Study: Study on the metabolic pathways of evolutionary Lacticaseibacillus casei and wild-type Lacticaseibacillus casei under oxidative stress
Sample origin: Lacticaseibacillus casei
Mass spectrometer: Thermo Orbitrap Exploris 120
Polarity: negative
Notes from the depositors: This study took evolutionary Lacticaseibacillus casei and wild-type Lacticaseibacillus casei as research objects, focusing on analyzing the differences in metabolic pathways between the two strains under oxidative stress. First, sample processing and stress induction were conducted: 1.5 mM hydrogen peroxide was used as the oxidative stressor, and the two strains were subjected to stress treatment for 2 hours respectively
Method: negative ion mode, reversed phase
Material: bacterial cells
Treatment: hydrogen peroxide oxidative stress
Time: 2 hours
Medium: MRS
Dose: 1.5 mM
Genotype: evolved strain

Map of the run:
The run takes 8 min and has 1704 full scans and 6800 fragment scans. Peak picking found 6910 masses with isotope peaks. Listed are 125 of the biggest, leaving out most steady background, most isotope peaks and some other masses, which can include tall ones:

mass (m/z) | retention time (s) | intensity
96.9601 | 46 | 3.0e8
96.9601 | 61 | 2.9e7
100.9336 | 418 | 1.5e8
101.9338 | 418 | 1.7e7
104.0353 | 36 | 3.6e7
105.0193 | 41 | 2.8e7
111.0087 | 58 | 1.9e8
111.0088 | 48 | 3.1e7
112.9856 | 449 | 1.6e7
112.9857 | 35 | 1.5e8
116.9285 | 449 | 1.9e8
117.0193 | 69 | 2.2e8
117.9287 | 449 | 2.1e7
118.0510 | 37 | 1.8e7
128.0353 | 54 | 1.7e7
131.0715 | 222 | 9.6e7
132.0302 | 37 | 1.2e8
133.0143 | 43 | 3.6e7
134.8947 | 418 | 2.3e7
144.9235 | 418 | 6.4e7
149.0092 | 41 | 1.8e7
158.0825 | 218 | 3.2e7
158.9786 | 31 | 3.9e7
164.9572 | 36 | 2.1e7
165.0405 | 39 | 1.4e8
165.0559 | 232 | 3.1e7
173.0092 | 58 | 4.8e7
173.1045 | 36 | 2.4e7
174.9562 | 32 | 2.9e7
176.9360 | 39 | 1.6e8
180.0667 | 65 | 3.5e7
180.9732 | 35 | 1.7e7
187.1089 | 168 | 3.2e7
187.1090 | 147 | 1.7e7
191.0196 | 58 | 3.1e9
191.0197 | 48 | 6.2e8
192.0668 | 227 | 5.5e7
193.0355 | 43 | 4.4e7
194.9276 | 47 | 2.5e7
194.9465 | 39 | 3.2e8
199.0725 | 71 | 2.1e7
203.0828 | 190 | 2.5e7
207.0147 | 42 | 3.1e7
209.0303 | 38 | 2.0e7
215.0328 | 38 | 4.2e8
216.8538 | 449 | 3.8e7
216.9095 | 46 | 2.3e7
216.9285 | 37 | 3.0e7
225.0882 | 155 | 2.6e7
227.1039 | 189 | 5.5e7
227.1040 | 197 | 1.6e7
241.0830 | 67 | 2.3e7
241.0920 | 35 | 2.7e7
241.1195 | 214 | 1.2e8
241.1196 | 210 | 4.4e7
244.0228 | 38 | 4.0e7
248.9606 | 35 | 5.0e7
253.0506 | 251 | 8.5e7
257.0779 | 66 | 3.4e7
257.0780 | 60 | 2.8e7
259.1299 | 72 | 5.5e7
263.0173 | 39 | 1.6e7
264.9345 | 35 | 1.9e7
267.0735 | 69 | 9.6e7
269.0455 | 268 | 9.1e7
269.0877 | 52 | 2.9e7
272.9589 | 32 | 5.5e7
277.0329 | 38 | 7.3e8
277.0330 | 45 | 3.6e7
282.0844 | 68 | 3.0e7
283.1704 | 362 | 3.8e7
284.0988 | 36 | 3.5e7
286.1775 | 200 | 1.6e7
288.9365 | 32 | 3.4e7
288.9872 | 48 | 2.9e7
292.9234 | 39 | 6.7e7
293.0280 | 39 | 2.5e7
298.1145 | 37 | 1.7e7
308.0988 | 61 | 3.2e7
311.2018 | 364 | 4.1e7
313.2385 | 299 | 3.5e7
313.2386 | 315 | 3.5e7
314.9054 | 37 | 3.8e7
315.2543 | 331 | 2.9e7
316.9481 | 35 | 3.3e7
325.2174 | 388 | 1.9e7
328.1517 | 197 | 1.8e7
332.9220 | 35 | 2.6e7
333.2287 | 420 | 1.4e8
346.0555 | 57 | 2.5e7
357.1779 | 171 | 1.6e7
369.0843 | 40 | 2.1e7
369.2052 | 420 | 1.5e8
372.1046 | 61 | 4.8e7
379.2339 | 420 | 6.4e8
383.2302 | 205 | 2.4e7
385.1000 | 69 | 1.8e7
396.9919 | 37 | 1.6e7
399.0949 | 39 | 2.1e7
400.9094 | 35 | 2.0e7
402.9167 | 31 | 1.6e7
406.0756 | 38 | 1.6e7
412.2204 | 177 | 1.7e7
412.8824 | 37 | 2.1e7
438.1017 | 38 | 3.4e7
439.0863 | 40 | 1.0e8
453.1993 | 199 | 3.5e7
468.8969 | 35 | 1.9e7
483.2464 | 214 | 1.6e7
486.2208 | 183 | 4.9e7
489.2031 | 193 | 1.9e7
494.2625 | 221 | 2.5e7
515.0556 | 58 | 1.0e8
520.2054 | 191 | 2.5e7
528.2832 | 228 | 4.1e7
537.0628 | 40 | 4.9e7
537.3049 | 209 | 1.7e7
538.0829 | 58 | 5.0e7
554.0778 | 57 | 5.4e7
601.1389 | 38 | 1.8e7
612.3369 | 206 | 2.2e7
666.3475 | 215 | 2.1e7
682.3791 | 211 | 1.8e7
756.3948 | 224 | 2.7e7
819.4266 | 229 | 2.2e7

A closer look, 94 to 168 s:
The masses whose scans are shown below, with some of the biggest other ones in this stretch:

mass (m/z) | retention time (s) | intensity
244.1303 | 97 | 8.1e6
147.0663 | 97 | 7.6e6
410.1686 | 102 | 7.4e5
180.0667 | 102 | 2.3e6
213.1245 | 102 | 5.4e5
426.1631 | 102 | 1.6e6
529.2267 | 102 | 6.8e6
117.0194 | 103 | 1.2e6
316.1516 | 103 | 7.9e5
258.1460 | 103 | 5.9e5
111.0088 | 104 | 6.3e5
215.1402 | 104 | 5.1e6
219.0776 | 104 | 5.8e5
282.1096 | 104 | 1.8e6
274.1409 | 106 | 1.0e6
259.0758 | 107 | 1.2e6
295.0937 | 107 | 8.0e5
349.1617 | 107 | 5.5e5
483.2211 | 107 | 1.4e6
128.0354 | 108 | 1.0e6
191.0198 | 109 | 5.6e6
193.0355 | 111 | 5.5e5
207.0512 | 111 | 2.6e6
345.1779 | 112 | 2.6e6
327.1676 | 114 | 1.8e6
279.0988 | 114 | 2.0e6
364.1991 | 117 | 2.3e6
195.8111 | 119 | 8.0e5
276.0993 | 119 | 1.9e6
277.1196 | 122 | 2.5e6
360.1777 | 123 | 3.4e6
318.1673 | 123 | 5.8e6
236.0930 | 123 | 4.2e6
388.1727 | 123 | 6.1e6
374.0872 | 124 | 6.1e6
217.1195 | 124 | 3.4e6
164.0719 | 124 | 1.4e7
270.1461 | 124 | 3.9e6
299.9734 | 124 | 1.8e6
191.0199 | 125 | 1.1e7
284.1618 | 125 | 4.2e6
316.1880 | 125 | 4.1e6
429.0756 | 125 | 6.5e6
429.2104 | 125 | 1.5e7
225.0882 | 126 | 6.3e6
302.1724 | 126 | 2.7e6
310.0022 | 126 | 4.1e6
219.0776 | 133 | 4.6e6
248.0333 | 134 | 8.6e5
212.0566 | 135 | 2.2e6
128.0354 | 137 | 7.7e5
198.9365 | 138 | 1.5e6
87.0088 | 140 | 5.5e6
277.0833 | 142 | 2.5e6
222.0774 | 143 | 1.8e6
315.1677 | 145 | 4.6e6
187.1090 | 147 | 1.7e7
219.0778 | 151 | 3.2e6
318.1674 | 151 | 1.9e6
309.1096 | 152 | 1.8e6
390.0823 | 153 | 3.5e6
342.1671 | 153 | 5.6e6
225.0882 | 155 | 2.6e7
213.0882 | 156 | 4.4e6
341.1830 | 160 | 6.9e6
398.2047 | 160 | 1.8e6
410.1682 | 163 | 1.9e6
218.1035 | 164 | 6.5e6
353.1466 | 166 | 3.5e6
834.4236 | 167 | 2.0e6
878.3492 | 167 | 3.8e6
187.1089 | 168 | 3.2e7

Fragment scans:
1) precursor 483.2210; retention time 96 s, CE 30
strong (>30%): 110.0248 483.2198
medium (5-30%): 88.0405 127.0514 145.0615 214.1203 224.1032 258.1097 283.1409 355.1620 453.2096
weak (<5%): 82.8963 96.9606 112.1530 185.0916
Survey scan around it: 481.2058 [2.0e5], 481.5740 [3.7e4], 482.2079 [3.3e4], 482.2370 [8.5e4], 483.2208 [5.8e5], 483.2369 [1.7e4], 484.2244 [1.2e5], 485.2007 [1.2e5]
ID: C20H31N6O8-; most likely C20H32N6O8 as [M-H]-. No structure assigned. Estimated probability 0.98. Likely class: Polypeptides.
Assigned peaks:
- m/z 483.2198 C20H31N6O8- precursor
- m/z 453.2096 C19H29N6O7- (loss of CH2O)
- m/z 355.1620 C15H23N4O6-
- m/z 258.1097 C10H16N3O5-
- m/z 224.1032 C10H14N3O3-
- m/z 214.1203 C9H16N3O3-
- m/z 145.0615 C5H9N2O3-
- m/z 127.0514 C5H7N2O2-
- m/z 110.0248 C5H4NO2-
- m/z 88.0405 C3H6NO2-

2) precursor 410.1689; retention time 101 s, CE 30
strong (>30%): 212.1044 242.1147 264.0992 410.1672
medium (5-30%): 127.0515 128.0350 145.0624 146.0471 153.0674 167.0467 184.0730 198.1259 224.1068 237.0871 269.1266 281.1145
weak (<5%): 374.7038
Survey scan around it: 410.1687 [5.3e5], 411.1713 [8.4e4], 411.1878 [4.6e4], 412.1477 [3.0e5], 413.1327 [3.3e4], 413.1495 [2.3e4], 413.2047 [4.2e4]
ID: Composition C17H24N5O7-; not identified further. Estimated probability 0.98. Likely class: Polypeptides.
Assigned peaks:
- m/z 410.1672 C17H24N5O7- precursor
- m/z 281.1145 C13H17N2O5-
- m/z 264.0992 C12H14N3O4-
- m/z 242.1147 C10H16N3O4-
- m/z 212.1044 C9H14N3O3-
- m/z 184.0730 C7H10N3O3-
- m/z 167.0467 C7H7N2O3-
- m/z 153.0674 C7H9N2O2-
- m/z 146.0471 C6H4N5-
- m/z 145.0624 C5H9N2O3-
- m/z 128.0350 C5H6NO3-
- m/z 127.0515 C5H7N2O2-

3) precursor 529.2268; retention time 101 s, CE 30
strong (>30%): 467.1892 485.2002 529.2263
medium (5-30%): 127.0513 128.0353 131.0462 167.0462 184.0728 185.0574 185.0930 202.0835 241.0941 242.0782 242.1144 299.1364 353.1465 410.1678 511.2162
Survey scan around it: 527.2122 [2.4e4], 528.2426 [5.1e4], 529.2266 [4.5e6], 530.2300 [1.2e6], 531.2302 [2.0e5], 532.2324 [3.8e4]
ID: Composition C21H33N6O10-; not identified further. Estimated probability 1.00.
Assigned peaks:
- m/z 529.2263 C21H33N6O10- precursor
- m/z 511.2162 C21H31N6O9- (loss of H2O)
- m/z 485.2002 C19H29N6O9- (loss of C2H4O)
- m/z 467.1892 C19H27N6O8- (loss of C2H6O2)
- m/z 410.1678 C17H24N5O7-
- m/z 299.1364 C12H19N4O5-
- m/z 242.1144 C10H16N3O4-
- m/z 242.0782 C9H12N3O5-
- m/z 241.0941 C9H13N4O4-
- m/z 202.0835 C7H12N3O4-
- m/z 185.0930 C8H13N2O3-
- m/z 184.0728 C7H10N3O3-
- m/z 167.0462 C7H7N2O3-
- m/z 131.0462 C4H7N2O3-
- m/z 128.0353 C5H6NO3-
- m/z 127.0513 C5H7N2O2-

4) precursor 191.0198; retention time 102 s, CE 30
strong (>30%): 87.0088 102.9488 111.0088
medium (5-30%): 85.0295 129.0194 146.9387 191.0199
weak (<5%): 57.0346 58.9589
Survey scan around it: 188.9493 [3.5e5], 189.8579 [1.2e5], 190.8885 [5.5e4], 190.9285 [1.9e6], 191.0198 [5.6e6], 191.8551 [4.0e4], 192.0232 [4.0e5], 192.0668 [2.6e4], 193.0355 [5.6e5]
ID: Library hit: Citric acid; C6H8O7; [M-H]-; O=C(O)CC(O)(CC(=O)O)C(=O)O. Class: Organic acids and derivatives / Carboxylic acids and derivatives.
Assigned peaks:
- m/z 191.0199 C6H7O7- precursor
- m/z 129.0194 C5H5O4- (loss of CH2O3)
- m/z 111.0088 C5H3O3- (loss of CH4O4)
- m/z 87.0088 C3H3O3-
- m/z 85.0295 C4H5O2-
- m/z 57.0346 C3H5O-

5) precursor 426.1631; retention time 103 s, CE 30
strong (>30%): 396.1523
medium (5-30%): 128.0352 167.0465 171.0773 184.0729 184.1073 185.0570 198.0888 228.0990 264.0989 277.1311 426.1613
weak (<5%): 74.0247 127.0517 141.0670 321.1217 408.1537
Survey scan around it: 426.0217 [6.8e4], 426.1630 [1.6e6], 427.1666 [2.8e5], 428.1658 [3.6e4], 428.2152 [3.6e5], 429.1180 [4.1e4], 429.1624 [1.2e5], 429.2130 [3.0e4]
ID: C17H24N5O8-; most likely C17H25N5O8 as [M-H]-. No structure assigned. Estimated probability 0.99. Likely class: Polypeptides.
Structure candidates for C17H25N5O8 [M-H]-, most likely first:
- O=C(O)CNC(=O)C(CO)NC(=O)C1CCCN1C(=O)CNC(=O)C1CCC(=O)N1 (in silico) 0.16
- O=C(O)CNC(=O)CNC(=O)C1CCCN1C(=O)C(CO)NC(=O)C1CCC(=O)N1 (in silico) 0.03
- other 0.81
Assigned peaks:
- m/z 426.1613 C17H24N5O8- precursor
- m/z 396.1523 C16H22N5O7- (loss of CH2O)
- m/z 277.1311 C13H17N4O3-
- m/z 264.0989 C12H14N3O4-
- m/z 228.0990 C9H14N3O4-
- m/z 198.0888 C8H12N3O3-
- m/z 185.0570 C7H9N2O4-
- m/z 184.0729 C7H10N3O3-
- m/z 171.0773 C7H11N2O3-
- m/z 167.0465 C7H7N2O3-
- m/z 128.0352 C5H6NO3-
- m/z 127.0517 C5H7N2O2-

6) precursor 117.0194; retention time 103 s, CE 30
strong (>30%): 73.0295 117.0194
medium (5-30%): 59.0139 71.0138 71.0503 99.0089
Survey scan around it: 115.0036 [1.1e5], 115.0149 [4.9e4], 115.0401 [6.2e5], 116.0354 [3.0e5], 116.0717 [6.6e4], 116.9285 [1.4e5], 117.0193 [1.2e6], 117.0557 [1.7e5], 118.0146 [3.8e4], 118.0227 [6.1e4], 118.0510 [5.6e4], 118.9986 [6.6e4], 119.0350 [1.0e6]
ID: Composition C4H5O4-; not identified further. May be an in-source fragment. Estimated probability 1.00.
Assigned peaks:
- m/z 117.0194 C4H5O4- precursor
- m/z 99.0089 C4H3O3- (loss of H2O)
- m/z 73.0295 C3H5O2- (loss of CO2)
- m/z 71.0138 C3H3O2- (loss of CH2O2)
- m/z 59.0139 C2H3O2- (loss of C2H2O2)

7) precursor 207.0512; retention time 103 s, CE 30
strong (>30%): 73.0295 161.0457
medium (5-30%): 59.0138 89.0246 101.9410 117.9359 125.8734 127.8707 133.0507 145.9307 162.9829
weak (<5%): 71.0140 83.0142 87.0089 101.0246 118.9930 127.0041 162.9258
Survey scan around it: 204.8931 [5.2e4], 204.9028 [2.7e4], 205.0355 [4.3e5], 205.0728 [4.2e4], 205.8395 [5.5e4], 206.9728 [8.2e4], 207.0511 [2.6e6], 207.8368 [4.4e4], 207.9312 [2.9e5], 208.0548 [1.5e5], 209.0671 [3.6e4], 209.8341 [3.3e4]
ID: Composition C7H11O7-; not identified further. Estimated probability 1.00.
Assigned peaks:
- m/z 161.0457 C6H9O5- (loss of CH2O2)
- m/z 133.0507 C5H9O4- (loss of C2H2O3)
- m/z 89.0246 C3H5O3-
- m/z 73.0295 C3H5O2-
- m/z 59.0138 C2H3O2-

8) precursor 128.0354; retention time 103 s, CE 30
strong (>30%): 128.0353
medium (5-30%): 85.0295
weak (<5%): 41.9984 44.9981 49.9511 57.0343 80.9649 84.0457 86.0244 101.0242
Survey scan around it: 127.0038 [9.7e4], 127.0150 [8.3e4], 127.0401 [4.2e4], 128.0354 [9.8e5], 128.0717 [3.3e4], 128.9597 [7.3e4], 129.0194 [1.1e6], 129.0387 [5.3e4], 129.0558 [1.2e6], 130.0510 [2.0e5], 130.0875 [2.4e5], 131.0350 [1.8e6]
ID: Composition C5H6NO3-; not identified further. May be an in-source fragment. Estimated probability 1.00.
Assigned peaks:
- m/z 128.0353 C5H6NO3- precursor
- m/z 101.0242 C4H5O3- (loss of HCN)
- m/z 86.0244 C3H4NO2- (loss of C2H2O)
- m/z 85.0295 C4H5O2- (loss of HNCO)
- m/z 84.0457 C4H6NO- (loss of CO2)
- m/z 57.0343 C3H5O- (loss of C2HNO2)
- m/z 44.9981 CHO2- (loss of C4H5NO)
- m/z 41.9984 CNO- (loss of C4H6O2)

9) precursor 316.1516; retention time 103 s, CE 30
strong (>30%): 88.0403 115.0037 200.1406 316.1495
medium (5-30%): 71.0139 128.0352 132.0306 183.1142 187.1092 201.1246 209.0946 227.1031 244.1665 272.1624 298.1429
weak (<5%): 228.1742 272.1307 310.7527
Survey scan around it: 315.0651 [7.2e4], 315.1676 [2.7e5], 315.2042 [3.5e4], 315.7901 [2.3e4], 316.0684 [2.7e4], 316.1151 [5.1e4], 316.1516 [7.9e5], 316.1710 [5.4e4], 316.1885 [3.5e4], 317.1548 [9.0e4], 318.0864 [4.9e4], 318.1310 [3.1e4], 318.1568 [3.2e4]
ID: Composition C13H22N3O6-; not identified further. Estimated probability 1.00.
Assigned peaks:
- m/z 316.1495 C13H22N3O6- precursor
- m/z 272.1624 C12H22N3O4- (loss of CO2)
- m/z 244.1665 C11H22N3O3- (loss of C2O3)
- m/z 227.1031 C10H15N2O4- (loss of C3H7NO2)
- m/z 201.1246 C9H17N2O3-
- m/z 200.1406 C9H18N3O2-
- m/z 187.1092 C8H15N2O3-
- m/z 183.1142 C9H15N2O2-
- m/z 132.0306 C4H6NO4-
- m/z 128.0352 C5H6NO3-
- m/z 115.0037 C4H3O4-
- m/z 88.0403 C3H6NO2-
- m/z 71.0139 C3H3O2-

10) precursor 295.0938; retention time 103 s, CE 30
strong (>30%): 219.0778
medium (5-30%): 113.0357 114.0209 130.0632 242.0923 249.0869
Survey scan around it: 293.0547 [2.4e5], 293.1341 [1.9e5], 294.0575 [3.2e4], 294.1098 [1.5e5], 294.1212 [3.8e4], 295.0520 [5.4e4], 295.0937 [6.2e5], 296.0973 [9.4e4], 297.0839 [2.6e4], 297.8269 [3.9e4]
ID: Composition C13H15N2O6-; not identified further. Estimated probability 0.98.
Assigned peaks:
- m/z 219.0778 C11H11N2O3- (loss of C2H4O3)
- m/z 113.0357 C4H5N2O2-

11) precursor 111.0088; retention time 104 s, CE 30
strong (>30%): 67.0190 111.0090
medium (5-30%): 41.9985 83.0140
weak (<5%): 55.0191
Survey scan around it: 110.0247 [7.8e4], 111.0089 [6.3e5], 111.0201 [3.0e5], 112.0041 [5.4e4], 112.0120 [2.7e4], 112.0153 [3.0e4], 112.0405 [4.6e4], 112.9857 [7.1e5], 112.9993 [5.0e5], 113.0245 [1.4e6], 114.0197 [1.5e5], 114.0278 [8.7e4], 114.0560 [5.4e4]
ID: Composition C5H3O3-; not identified further. May be an in-source fragment. Estimated probability 1.00.
Assigned peaks:
- m/z 111.0090 C5H3O3- precursor
- m/z 83.0140 C4H3O2- (loss of CO)
- m/z 67.0190 C4H3O- (loss of CO2)
- m/z 55.0191 C3H3O- (loss of C2O2)

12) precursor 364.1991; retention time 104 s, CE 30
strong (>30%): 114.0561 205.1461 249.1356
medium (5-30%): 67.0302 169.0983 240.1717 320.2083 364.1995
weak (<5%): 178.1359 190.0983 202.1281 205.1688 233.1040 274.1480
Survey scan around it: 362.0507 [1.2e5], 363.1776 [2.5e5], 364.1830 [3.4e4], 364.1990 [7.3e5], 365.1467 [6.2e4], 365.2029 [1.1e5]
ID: Composition C17H26N5O4-; not identified further. Estimated probability 1.00.
Assigned peaks:
- m/z 364.1995 C17H26N5O4- precursor
- m/z 320.2083 C16H26N5O2- (loss of CO2)
- m/z 249.1356 C12H17N4O2-
- m/z 240.1717 C12H22N3O2-
- m/z 205.1461 C11H17N4-
- m/z 190.0983 C10H12N3O-
- m/z 178.1359 C10H16N3-
- m/z 169.0983 C8H13N2O2-
- m/z 114.0561 C5H8NO2-
- m/z 67.0302 C3H3N2-

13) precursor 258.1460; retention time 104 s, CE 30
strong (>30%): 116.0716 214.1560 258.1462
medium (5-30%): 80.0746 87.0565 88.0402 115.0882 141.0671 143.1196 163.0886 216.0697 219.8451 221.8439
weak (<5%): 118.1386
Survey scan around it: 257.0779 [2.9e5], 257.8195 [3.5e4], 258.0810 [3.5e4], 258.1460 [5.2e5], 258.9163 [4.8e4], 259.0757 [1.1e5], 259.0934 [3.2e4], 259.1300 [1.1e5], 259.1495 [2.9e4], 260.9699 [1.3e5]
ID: C11H20N3O4-; most likely C11H21N3O4 as [M-H]-. No structure assigned. Estimated probability 1.00.
Structure candidates for C11H21N3O4 [M-H]-, most likely first:
- Ala-Ala-Val, CC(N)C(=O)NC(C)C(=O)NC(C(=O)O)C(C)C 0.49
- other 0.51
Assigned peaks:
- m/z 258.1462 C11H20N3O4- precursor
- m/z 214.1560 C10H20N3O2- (loss of CO2)
- m/z 163.0886 C9H11N2O-
- m/z 143.1196 C7H15N2O-
- m/z 141.0671 C6H9N2O2-
- m/z 116.0716 C5H10NO2-
- m/z 115.0882 C5H11N2O-
- m/z 88.0402 C3H6NO2-
- m/z 87.0565 C3H7N2O-

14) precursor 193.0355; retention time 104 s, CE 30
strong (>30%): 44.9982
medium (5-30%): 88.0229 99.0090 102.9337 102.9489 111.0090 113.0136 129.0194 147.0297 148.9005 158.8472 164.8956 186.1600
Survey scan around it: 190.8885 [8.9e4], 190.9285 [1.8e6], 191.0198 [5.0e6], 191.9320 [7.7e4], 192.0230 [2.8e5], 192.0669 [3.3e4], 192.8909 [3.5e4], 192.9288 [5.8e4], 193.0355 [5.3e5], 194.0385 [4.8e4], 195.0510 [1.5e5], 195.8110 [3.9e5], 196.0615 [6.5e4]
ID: Composition C6H9O7-; not identified further. Estimated probability 1.00.
Assigned peaks:
- m/z 147.0297 C5H7O5- (loss of CH2O2)
- m/z 129.0194 C5H5O4- (loss of CH2O2 + H2O)
- m/z 111.0090 C5H3O3-
- m/z 99.0090 C4H3O3- (loss of C2H6O4)
- m/z 44.9982 CHO2-

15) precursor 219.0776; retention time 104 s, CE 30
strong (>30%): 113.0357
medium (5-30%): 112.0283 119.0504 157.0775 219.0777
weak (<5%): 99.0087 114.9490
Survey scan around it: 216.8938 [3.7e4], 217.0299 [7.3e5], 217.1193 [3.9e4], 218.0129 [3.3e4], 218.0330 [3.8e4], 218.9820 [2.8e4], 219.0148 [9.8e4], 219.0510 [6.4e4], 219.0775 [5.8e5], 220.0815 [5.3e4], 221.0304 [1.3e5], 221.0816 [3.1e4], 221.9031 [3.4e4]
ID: Composition C11H11N2O3-; not identified further. Estimated probability 1.00.
Assigned peaks:
- m/z 219.0777 C11H11N2O3- precursor
- m/z 157.0775 C10H9N2- (loss of CH2O3)
- m/z 119.0504 C8H7O-
- m/z 113.0357 C4H5N2O2-
- m/z 99.0087 C4H3O3-

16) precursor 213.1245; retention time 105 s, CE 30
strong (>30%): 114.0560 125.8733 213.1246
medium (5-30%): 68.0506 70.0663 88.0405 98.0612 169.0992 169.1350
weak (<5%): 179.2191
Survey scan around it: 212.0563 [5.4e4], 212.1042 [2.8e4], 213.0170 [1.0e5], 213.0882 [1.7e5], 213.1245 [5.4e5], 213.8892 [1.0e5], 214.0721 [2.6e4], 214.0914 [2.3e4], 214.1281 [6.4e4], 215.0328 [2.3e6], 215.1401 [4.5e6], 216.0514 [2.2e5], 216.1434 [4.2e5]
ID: Composition C10H17N2O3-; not identified further. Estimated probability 0.99. Likely class: Carboxylic acids and derivatives. May be an in-source fragment.
Assigned peaks:
- m/z 213.1246 C10H17N2O3- precursor
- m/z 169.1350 C9H17N2O- (loss of CO2)
- m/z 169.0992 C8H13N2O2- (loss of C2H4O)
- m/z 114.0560 C5H8NO2- (loss of C5H9NO)
- m/z 98.0612 C5H8NO-
- m/z 88.0405 C3H6NO2-
- m/z 70.0663 C4H8N-
- m/z 68.0506 C4H6N-

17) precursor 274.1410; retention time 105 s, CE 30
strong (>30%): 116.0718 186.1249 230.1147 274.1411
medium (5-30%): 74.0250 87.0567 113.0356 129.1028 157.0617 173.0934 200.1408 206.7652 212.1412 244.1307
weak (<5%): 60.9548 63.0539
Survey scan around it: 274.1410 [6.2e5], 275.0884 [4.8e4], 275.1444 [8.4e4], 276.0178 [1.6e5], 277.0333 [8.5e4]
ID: C11H20N3O5-; most likely C11H21N3O5 as [M-H]-. No structure assigned. Estimated probability 1.00.
Structure candidates for C11H21N3O5 [M-H]-, most likely first:
- Thr-Gly-Val, CC(C)C(NC(=O)CNC(=O)C(N)C(C)O)C(=O)O 0.45
- other 0.55
Assigned peaks:
- m/z 274.1411 C11H20N3O5- precursor
- m/z 244.1307 C10H18N3O4- (loss of CH2O)
- m/z 230.1147 C9H16N3O4- (loss of C2H4O)
- m/z 212.1412 C10H18N3O2- (loss of CH2O3)
- m/z 200.1408 C9H18N3O2- (loss of C2H2O3)
- m/z 186.1249 C8H16N3O2- (loss of C3H4O3)
- m/z 173.0934 C7H13N2O3-
- m/z 157.0617 C6H9N2O3-
- m/z 129.1028 C6H13N2O-
- m/z 116.0718 C5H10NO2-
- m/z 113.0356 C4H5N2O2-
- m/z 87.0567 C3H7N2O-
- m/z 74.0250 C2H4NO2-

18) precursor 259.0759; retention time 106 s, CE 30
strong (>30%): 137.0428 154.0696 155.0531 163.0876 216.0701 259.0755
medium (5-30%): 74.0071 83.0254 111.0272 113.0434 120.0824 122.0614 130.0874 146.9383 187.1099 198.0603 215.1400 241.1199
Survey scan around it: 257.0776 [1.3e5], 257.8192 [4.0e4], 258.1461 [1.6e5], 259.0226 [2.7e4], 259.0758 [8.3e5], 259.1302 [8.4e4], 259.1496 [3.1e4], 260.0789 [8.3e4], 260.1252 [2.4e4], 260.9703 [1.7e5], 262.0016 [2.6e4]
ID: Composition C10H15N2O4S-; not identified further. Estimated probability 0.96. Likely class: Biotin and derivatives.
Assigned peaks:
- m/z 259.0755 C10H15N2O4S- precursor
- m/z 216.0701 C9H14NO3S- (loss of HNCO)
- m/z 198.0603 C9H12NO2S- (loss of CH3NO2)
- m/z 163.0876 C9H11N2O- (loss of CH4O3S)
- m/z 155.0531 C8H11OS-
- m/z 154.0696 C8H12NS-
- m/z 137.0428 C8H9S-
- m/z 130.0874 C6H12NO2-
- m/z 122.0614 C7H8NO-
- m/z 120.0824 C8H10N-
- m/z 113.0434 C6H9S-
- m/z 111.0272 C6H7S-
- m/z 83.0254 C3H3N2O-
- m/z 74.0071 C2H4NS-

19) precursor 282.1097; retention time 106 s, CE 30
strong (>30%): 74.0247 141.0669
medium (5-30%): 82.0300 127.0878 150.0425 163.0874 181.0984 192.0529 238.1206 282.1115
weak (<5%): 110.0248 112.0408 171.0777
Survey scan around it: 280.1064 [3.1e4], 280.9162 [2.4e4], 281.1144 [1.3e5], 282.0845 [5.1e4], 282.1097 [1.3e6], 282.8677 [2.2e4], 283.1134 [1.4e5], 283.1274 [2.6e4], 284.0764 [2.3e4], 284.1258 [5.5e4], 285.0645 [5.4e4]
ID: C12H16N3O5-; most likely C12H17N3O5 as [M-H]-. No structure assigned. Estimated probability 0.99. Likely class: Carboxylic acids and derivatives.
Structure candidates for C12H17N3O5 [M-H]-, most likely first:
- O=C(O)CNC(=O)C1CCCN1C(=O)C1CCC(=O)N1 (in silico) 0.22
- other 0.78
Assigned peaks:
- m/z 282.1115 C12H16N3O5- precursor
- m/z 238.1206 C11H16N3O3- (loss of CO2)
- m/z 181.0984 C9H13N2O2-
- m/z 171.0777 C7H11N2O3-
- m/z 163.0874 C9H11N2O-
- m/z 141.0669 C6H9N2O2-
- m/z 127.0878 C6H11N2O-
- m/z 112.0408 C5H6NO2-
- m/z 82.0300 C4H4NO-
- m/z 74.0247 C2H4NO2-

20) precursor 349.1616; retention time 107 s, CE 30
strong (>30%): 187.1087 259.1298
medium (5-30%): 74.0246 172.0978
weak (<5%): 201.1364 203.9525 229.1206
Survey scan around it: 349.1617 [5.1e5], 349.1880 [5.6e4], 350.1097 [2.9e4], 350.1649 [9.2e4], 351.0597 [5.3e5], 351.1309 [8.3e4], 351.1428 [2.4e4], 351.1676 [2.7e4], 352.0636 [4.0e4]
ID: C14H25N2O8-; most likely C14H26N2O8 as [M-H]-. No structure assigned. Estimated probability 0.96. Likely class: Carboxylic acids and derivatives.
Assigned peaks:
- m/z 259.1298 C11H19N2O5- (loss of C3H6O3)
- m/z 187.1087 C8H15N2O3-
- m/z 172.0978 C8H14NO3-
- m/z 74.0246 C2H4NO2-

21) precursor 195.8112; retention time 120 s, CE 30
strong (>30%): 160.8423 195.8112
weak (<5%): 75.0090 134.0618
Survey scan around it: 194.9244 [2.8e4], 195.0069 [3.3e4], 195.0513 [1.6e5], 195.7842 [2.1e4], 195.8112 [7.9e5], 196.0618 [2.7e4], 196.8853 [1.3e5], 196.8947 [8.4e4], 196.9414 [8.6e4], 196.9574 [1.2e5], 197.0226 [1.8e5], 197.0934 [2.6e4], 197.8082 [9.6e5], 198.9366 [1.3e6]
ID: Reads as inorganic or metal-containing ion. This scan alone may not settle the call. Estimated probability 0.67.

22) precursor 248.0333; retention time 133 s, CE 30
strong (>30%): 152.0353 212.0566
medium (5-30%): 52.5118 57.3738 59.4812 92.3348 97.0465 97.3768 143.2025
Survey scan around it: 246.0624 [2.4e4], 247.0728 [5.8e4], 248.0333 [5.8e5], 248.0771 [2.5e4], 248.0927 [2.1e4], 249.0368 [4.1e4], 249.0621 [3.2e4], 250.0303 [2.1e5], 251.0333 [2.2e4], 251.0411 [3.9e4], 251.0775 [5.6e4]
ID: Composition C9H11ClNO5-; not identified further. Estimated probability 0.96.
Structure candidates, most likely first:
- 1-(4-nitrophenyl)propane-1,2,3-triol, O=[N+]([O-])c1ccc(C(O)C(O)CO)cc1 as [M+Cl]- 0.10
- CC(=O)OC1C(=O)CC(CO)(CCl)NC1=O as [M-H]- 0.03
- other 0.87
Assigned peaks:
- m/z 212.0566 C9H10NO5- (loss of HCl)
- m/z 152.0353 C7H6NO3- (loss of C2H5ClO2)

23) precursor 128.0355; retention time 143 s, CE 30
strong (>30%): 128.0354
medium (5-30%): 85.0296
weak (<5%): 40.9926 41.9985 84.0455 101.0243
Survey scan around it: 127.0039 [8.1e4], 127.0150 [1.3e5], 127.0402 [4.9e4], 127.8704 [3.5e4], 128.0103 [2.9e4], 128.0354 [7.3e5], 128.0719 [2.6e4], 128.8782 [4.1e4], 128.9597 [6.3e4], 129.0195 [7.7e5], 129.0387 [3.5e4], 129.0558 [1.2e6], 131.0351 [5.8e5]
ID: Composition C5H6NO3-; not identified further. May be an in-source fragment. Estimated probability 1.00.
Assigned peaks:
- m/z 128.0354 C5H6NO3- precursor
- m/z 101.0243 C4H5O3- (loss of HCN)
- m/z 85.0296 C4H5O2- (loss of HNCO)
- m/z 84.0455 C4H6NO- (loss of CO2)
- m/z 41.9985 CNO- (loss of C4H6O2)

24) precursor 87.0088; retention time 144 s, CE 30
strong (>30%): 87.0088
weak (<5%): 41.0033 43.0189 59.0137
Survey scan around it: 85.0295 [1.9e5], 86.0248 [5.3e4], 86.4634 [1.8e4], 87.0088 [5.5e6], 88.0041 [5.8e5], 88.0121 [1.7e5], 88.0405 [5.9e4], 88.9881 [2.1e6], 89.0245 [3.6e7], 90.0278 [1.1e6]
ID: Composition C3H3O3-; not identified further. Estimated probability 1.00.
Assigned peaks:
- m/z 87.0088 C3H3O3- precursor
- m/z 59.0137 C2H3O2- (loss of CO)
- m/z 43.0189 C2H3O- (loss of CO2)
- m/z 41.0033 C2HO- (loss of CH2O2)

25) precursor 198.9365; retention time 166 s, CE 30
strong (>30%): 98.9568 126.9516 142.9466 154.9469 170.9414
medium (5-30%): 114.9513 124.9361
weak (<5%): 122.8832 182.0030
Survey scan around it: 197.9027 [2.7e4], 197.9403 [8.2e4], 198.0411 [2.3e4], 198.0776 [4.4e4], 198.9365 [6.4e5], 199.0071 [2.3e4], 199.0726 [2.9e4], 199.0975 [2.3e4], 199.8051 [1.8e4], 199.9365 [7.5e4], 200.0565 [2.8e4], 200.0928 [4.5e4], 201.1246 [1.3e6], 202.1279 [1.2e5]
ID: Reads as inorganic or metal-containing ion. Estimated probability 0.80.

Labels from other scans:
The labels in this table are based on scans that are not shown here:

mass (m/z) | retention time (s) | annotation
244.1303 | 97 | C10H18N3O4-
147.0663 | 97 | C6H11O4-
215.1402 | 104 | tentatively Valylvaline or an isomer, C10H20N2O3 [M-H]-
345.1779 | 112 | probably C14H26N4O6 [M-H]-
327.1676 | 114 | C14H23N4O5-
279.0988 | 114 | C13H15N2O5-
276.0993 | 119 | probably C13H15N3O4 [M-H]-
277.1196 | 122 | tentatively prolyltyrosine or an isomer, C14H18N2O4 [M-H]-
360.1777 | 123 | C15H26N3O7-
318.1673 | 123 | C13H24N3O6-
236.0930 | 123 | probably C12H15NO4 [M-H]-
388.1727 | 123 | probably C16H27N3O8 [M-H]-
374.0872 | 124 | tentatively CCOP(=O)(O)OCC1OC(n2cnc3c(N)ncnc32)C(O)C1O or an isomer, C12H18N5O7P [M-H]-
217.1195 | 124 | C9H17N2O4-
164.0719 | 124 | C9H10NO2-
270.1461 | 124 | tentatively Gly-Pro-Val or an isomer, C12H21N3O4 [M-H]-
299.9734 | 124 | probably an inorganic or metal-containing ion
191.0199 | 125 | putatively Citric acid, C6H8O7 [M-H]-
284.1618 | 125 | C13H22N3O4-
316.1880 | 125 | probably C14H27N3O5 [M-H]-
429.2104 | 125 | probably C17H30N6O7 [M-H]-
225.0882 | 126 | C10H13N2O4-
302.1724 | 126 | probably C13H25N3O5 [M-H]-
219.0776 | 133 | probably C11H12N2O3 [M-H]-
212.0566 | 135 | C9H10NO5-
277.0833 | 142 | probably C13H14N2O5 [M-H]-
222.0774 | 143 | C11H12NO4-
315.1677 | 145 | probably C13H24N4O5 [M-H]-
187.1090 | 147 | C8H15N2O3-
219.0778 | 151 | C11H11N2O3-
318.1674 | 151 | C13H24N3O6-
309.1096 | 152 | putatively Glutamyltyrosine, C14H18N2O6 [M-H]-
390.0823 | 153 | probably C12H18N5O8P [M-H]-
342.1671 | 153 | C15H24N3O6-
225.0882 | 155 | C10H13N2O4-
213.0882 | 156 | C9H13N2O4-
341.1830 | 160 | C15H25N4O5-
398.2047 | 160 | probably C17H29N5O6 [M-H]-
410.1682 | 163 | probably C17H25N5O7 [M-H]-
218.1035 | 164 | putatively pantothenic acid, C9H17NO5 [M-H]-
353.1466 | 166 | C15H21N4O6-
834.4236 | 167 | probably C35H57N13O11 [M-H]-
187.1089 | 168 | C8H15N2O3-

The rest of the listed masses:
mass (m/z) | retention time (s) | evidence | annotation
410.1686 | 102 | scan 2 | C17H24N5O7-
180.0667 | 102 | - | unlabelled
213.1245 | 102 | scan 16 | C10H17N2O3-
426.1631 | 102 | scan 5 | probably C17H25N5O8 [M-H]-
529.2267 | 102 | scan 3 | C21H33N6O10-
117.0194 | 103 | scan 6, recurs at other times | C4H5O4- (perhaps background, or a peak's tail)
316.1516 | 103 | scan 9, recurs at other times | C13H22N3O6- (perhaps background, or a peak's tail)
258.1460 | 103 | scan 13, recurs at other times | probably C11H21N3O4 [M-H]- (perhaps background, or a peak's tail)
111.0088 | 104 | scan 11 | C5H3O3-
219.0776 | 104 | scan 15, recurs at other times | C11H11N2O3- (perhaps background, or a peak's tail)
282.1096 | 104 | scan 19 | probably C12H17N3O5 [M-H]-
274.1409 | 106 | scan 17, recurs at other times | probably C11H21N3O5 [M-H]- (perhaps background, or a peak's tail)
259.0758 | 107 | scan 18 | C10H15N2O4S-
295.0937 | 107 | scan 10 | C13H15N2O6-
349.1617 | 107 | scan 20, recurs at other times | probably C14H26N2O8 [M-H]- (perhaps background, or a peak's tail)
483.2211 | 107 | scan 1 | probably C20H32N6O8 [M-H]-
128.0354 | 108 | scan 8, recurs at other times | C5H6NO3- (perhaps background, or a peak's tail)
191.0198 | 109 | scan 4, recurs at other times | putatively Citric acid, C6H8O7 [M-H]- (perhaps background, or a peak's tail)
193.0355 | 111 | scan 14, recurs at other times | C6H9O7- (perhaps background, or a peak's tail)
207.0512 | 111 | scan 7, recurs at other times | C7H11O7- (perhaps background, or a peak's tail)
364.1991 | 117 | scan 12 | C17H26N5O4-
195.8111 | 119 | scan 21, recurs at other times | probably an inorganic or metal-containing ion (perhaps background, or a peak's tail)
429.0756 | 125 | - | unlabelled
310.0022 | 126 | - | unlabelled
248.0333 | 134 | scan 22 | C9H11ClNO5-
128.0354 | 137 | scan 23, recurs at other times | C5H6NO3- (perhaps background, or a peak's tail)
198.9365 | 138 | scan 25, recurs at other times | probably an inorganic or metal-containing ion (perhaps background, or a peak's tail)
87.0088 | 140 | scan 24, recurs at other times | C3H3O3- (perhaps background, or a peak's tail)
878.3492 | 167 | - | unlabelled